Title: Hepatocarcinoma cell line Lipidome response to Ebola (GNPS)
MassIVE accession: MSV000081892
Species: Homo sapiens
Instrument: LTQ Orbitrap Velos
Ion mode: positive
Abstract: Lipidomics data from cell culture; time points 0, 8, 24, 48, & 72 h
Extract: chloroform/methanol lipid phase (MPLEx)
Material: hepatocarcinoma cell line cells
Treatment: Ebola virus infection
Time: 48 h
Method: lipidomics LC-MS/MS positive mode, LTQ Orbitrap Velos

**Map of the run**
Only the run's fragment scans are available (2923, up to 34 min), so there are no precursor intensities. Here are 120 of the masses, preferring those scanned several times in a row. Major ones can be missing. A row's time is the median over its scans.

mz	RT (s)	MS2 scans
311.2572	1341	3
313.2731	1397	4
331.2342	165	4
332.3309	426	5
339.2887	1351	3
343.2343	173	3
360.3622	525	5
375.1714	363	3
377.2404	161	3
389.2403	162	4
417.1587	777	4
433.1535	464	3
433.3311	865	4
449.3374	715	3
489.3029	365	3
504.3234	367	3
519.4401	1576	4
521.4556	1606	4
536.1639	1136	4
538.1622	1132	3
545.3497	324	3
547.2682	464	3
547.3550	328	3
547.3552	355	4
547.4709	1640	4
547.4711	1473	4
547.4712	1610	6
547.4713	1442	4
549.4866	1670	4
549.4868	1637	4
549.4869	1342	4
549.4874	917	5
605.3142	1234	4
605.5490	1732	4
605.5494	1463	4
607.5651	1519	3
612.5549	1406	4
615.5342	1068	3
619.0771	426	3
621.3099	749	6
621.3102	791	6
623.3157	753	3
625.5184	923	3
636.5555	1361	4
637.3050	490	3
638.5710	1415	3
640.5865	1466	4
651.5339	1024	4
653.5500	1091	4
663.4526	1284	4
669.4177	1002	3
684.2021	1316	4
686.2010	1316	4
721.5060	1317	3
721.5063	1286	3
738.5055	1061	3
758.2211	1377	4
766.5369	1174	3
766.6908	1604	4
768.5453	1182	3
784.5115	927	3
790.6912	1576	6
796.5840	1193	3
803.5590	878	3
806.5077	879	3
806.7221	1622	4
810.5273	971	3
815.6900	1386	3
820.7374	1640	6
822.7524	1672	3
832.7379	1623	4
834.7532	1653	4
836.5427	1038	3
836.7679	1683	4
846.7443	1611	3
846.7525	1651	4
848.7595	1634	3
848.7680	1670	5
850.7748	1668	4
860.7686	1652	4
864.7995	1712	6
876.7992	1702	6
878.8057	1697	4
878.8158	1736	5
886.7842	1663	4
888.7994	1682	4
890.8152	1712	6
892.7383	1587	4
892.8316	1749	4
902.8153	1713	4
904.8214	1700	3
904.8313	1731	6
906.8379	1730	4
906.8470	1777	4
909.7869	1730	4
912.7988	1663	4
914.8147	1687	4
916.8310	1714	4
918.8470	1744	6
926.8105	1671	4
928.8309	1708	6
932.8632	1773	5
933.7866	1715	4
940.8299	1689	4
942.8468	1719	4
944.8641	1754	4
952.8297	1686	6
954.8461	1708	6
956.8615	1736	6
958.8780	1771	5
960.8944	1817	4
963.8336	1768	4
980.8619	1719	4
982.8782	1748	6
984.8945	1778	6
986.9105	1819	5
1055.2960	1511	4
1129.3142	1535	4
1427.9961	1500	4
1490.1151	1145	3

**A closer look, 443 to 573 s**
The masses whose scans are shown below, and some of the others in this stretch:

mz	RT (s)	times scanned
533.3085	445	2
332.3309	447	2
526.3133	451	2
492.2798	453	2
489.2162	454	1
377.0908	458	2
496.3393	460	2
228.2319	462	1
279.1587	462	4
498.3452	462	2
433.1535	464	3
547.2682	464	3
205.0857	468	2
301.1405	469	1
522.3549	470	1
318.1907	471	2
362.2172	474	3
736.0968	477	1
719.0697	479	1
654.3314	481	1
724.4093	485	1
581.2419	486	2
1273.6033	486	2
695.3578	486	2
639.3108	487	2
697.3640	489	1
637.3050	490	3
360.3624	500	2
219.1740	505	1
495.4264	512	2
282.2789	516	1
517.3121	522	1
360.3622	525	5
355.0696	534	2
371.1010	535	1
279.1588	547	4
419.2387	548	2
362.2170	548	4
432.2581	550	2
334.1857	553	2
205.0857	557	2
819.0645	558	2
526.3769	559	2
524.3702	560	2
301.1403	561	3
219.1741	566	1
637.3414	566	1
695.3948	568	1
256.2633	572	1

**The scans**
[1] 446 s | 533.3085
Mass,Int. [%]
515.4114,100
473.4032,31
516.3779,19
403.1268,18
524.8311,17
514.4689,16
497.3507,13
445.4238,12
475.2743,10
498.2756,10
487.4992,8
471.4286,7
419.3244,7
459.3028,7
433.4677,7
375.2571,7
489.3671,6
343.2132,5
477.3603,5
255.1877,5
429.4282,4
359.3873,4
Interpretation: Best ion formula, uncertain: C28H46NaO8+. A better scan would help confirm this. Some main peaks are unassigned, so the spectrum may be mixed.

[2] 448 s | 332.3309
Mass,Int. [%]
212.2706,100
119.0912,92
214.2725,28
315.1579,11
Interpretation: Best ion formula, uncertain: C23H42N+. A better scan would help confirm this. Some main peaks are unassigned, so the spectrum may be mixed.

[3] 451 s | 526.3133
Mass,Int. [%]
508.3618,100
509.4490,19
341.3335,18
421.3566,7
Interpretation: Best ion formula, uncertain: C24H49NO9P+. A better scan would help confirm this. Some main peaks are unassigned, so the spectrum may be mixed.

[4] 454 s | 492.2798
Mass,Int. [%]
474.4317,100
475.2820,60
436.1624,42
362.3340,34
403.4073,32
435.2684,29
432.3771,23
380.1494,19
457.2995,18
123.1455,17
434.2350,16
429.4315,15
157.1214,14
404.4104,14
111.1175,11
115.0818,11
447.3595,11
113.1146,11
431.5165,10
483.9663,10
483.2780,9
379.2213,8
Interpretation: Composition C23H42NO10+; not identified further. A better scan would help confirm this. Some main peaks are unassigned, so the spectrum may be mixed.

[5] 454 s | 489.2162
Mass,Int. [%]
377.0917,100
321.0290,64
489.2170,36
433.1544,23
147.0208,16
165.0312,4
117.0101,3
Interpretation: Mass differences fit C4H8 to 433.1544. Ranked ion formulas (unconfirmed): C23H39O7P2+ 0.39. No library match.

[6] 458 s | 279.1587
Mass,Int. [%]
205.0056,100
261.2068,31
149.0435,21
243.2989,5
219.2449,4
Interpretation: Composition C16H23O4+; not identified further. A better scan would help confirm this. Some main peaks are unassigned, so the spectrum may be mixed.

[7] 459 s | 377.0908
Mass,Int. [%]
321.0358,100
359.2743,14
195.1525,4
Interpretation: Reads as calcium adduct ion (CaC17H21O7+). A better scan would help confirm this.

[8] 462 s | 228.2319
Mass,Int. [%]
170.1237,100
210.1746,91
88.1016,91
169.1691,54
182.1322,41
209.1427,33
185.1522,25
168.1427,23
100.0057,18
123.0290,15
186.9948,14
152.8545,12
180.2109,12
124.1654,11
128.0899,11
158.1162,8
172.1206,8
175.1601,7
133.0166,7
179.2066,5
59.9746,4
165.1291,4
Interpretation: Best ion formula, uncertain: C14H30NO+. A better scan would help confirm this. Some main peaks are unassigned, so the spectrum may be mixed.

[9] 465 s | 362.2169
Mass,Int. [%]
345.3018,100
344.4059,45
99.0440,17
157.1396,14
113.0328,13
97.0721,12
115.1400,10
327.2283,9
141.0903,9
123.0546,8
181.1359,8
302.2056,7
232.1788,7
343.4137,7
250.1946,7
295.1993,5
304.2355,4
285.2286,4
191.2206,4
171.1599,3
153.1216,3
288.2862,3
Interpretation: Composition C17H32NO7+; not identified further. A better scan would help confirm this. Some main peaks are unassigned, so the spectrum may be mixed.

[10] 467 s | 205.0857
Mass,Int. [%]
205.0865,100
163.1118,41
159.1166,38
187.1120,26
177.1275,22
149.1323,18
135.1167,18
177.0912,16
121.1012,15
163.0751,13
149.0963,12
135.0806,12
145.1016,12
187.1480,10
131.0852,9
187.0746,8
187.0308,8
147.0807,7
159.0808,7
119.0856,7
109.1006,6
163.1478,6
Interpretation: Best ion formula, uncertain: C12H13O3+. A better scan would help confirm this.

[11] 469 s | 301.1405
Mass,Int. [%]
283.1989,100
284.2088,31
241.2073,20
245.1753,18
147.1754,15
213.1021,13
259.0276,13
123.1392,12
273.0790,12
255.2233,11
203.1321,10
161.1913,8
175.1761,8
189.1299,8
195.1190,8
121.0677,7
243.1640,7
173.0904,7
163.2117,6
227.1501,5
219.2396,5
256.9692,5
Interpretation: Composition C16H22NaO4+; not identified further. Another ion of the same compound would help confirm this. Some main peaks are unassigned, so the spectrum may be mixed.

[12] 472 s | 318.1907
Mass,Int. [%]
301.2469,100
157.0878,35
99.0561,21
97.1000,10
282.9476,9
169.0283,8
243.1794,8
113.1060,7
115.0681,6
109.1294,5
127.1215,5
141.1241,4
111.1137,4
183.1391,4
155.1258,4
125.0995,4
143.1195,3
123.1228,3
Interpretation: Composition C15H28NO6+; not identified further. A better scan would help confirm this. Some main peaks are unassigned, so the spectrum may be mixed.

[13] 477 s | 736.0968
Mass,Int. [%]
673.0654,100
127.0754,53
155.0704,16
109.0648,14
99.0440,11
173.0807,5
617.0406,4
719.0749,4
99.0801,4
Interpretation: Low-mass fragments fit 155.0704 C8H11O3+, 127.0754 C7H11O2+, 109.0648 C7H9O+, 99.0440 C5H7O2+. Ranked ion formulas (unconfirmed): C30H26NO21+ 0.41. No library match.

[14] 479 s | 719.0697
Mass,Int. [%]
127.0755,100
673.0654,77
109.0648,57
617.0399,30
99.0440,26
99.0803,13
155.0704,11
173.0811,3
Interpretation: Mass differences fit CH2O2 to 673.0654. Low-mass fragments fit 155.0704 C8H11O3+, 127.0755 C7H11O2+, 109.0648 C7H9O+, 99.0803 C6H11O+, 99.0440 C5H7O2+. Ranked ion formulas (unconfirmed): C30H23O21+ 0.37; C28H24NaO21+ 0.36; C23H28O24P+ 0.12. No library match.

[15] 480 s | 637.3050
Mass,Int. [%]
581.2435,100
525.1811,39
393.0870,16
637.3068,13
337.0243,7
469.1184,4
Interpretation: Best ion formula, uncertain: C33H51O8P2+. Another ion of the same compound would help confirm this.
Peak assignments:
  637.3068 precursor
  581.2435 C29H43O8P2+
  525.1811 C25H35O8P2+
  469.1184 C21H27O8P2+
  393.0870 C15H23O8P2+
  337.0243 C11H15O8P2+

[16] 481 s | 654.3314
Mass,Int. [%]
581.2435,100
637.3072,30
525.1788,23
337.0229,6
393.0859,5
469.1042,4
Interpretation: Best ion formula, uncertain: C33H54NO8P2+.
Ranked candidates for C33H50O8P2 [M+NH4]+:
  CC(C)(C)c1ccc(OP2(=O)OCC3(CO2)COP(=O)(Oc2ccc(C(C)(C)C)cc2C(C)(C)C)OC3)c(C(C)(C)C)c1, p=0.33
  not listed, p=0.67
Peak assignments:
  637.3072 C33H51O8P2+
  581.2435 C29H43O8P2+
  525.1788 C25H35O8P2+
  393.0859 C15H23O8P2+
  337.0229 C11H15O8P2+

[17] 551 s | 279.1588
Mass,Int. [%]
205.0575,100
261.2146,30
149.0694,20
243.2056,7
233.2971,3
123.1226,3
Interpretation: Composition C16H23O4+; not identified further. A better scan would help confirm this. Some main peaks are unassigned, so the spectrum may be mixed.

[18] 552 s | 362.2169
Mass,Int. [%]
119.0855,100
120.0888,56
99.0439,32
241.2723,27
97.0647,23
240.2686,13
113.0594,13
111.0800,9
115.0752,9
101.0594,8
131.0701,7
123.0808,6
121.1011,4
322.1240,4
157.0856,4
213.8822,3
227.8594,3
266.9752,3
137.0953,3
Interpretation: Best ion formula, uncertain: C17H32NO7+. This spectrum alone may not be enough to confirm it.
Peak assignments:
  131.0701 C6H11O3+
  123.0808 C8H11O+
  121.1011 C9H13+
  119.0855 C9H11+
  115.0752 C6H11O2+
  113.0594 C6H9O2+
  111.0800 C7H11O+
  101.0594 C5H9O2+
  99.0439 C5H7O2+
  97.0647 C6H9O+

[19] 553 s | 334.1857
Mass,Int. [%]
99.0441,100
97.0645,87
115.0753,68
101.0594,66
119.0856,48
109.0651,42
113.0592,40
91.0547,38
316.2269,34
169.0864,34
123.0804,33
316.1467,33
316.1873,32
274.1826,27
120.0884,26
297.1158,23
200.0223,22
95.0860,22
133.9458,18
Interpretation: Best ion formula, uncertain: C15H28NO7+. A better scan would help confirm this.
Peak assignments:
  169.0864 C9H13O3+
  123.0804 C8H11O+
  119.0856 C9H11+
  115.0753 C6H11O2+
  113.0592 C6H9O2+
  109.0651 C7H9O+
  101.0594 C5H9O2+
  99.0441 C5H7O2+
  97.0645 C6H9O+
  95.0860 C7H11+
  91.0547 C7H7+

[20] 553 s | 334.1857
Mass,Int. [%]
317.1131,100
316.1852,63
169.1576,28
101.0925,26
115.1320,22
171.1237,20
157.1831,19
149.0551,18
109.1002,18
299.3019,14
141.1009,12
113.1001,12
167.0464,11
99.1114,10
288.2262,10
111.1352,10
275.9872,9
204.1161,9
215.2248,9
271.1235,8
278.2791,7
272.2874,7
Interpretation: Composition C15H28NO7+; not identified further. A better scan would help confirm this. Some main peaks are unassigned, so the spectrum may be mixed.

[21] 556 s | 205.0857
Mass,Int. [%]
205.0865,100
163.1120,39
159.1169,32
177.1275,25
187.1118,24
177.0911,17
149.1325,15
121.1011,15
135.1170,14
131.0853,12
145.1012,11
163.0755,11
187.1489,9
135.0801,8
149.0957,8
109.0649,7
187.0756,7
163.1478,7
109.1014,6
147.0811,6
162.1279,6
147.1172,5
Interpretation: Best ion formula, uncertain: C12H13O3+. A better scan would help confirm this.

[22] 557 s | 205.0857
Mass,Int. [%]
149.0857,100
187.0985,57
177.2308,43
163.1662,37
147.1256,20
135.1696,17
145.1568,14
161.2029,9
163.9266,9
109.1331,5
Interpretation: Best ion formula, uncertain: C12H13O3+. A better scan would help confirm this. Some main peaks are unassigned, so the spectrum may be mixed.

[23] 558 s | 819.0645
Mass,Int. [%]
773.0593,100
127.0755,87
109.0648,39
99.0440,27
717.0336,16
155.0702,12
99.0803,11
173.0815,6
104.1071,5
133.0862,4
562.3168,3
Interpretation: Mass differences fit CH2O2 to 773.0593. Low-mass fragments fit 155.0702 C8H11O3+, 127.0755 C7H11O2+, 109.0648 C7H9O+, 99.0803 C6H11O+, 99.0440 C5H7O2+. Formula: undetermined. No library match.

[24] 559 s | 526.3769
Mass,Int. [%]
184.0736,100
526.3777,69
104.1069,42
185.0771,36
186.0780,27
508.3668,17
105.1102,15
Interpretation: Composition C26H55NO7P+; not identified further. Likely class: Glycerophospholipids. The selected precursor is its M+2 isotope peak.

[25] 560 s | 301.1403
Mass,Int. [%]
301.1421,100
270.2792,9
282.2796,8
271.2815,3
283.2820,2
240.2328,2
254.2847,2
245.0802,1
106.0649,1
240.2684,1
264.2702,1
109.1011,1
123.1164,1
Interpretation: Best ion formula, uncertain: C16H22NaO4+. A better scan would help confirm this.

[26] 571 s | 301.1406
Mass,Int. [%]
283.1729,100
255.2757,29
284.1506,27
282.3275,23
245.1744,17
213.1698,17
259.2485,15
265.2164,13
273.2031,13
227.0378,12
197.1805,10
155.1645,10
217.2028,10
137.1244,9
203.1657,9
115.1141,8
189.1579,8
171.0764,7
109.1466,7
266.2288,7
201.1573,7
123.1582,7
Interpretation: Best ion formula, uncertain: C16H22NaO4+. Some main peaks are unassigned, so the spectrum may be mixed.

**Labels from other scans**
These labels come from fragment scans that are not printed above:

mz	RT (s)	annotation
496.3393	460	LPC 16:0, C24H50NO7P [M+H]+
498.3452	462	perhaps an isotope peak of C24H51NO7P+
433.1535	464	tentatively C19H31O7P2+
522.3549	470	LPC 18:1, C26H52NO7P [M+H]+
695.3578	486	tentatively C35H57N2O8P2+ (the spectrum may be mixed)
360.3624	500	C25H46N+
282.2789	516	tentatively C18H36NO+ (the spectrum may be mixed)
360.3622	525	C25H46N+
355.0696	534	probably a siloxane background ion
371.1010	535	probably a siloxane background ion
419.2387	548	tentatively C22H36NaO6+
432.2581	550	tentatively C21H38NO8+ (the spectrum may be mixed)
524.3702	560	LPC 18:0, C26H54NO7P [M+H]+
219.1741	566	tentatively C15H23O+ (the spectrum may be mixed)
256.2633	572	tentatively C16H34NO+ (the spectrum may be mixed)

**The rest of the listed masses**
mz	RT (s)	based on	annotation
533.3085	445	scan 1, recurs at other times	tentatively C28H46NaO8+ (the spectrum may be mixed) (perhaps background, or a peak's tail)
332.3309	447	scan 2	tentatively C23H42N+ (the spectrum may be mixed)
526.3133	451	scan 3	tentatively C24H49NO9P+ (the spectrum may be mixed)
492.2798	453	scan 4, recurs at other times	probably C23H42NO10+ (the spectrum may be mixed) (perhaps background, or a peak's tail)
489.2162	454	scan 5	unassigned
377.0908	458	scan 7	probably a calcium adduct ion
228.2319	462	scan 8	tentatively C14H30NO+ (the spectrum may be mixed)
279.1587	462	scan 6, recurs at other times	probably C16H23O4+ (the spectrum may be mixed) (perhaps background, or a peak's tail)
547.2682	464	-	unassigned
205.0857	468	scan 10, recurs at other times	tentatively C12H13O3+ (perhaps background, or a peak's tail)
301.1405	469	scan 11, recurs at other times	probably C16H22NaO4+ (the spectrum may be mixed) (perhaps background, or a peak's tail)
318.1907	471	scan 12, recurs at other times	probably C15H28NO6+ (the spectrum may be mixed) (perhaps background, or a peak's tail)
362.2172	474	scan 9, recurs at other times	probably C17H32NO7+ (the spectrum may be mixed) (perhaps background, or a peak's tail)
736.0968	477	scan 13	unassigned
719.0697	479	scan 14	unassigned
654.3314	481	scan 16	tentatively C33H54NO8P2+
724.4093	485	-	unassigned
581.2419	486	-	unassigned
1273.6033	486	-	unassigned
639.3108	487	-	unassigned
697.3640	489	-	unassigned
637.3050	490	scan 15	tentatively C33H51O8P2+
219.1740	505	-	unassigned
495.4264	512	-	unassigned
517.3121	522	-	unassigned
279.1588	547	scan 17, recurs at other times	probably C16H23O4+ (the spectrum may be mixed) (perhaps background, or a peak's tail)
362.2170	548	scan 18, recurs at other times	tentatively C17H32NO7+ (perhaps background, or a peak's tail)
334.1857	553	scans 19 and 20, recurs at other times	tentatively C15H28NO7+ (perhaps background, or a peak's tail)
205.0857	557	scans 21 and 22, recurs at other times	tentatively C12H13O3+ (perhaps background, or a peak's tail)
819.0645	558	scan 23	unassigned
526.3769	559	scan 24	perhaps an isotope peak of C26H55NO7P+
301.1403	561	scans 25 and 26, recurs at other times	tentatively C16H22NaO4+ (perhaps background, or a peak's tail)
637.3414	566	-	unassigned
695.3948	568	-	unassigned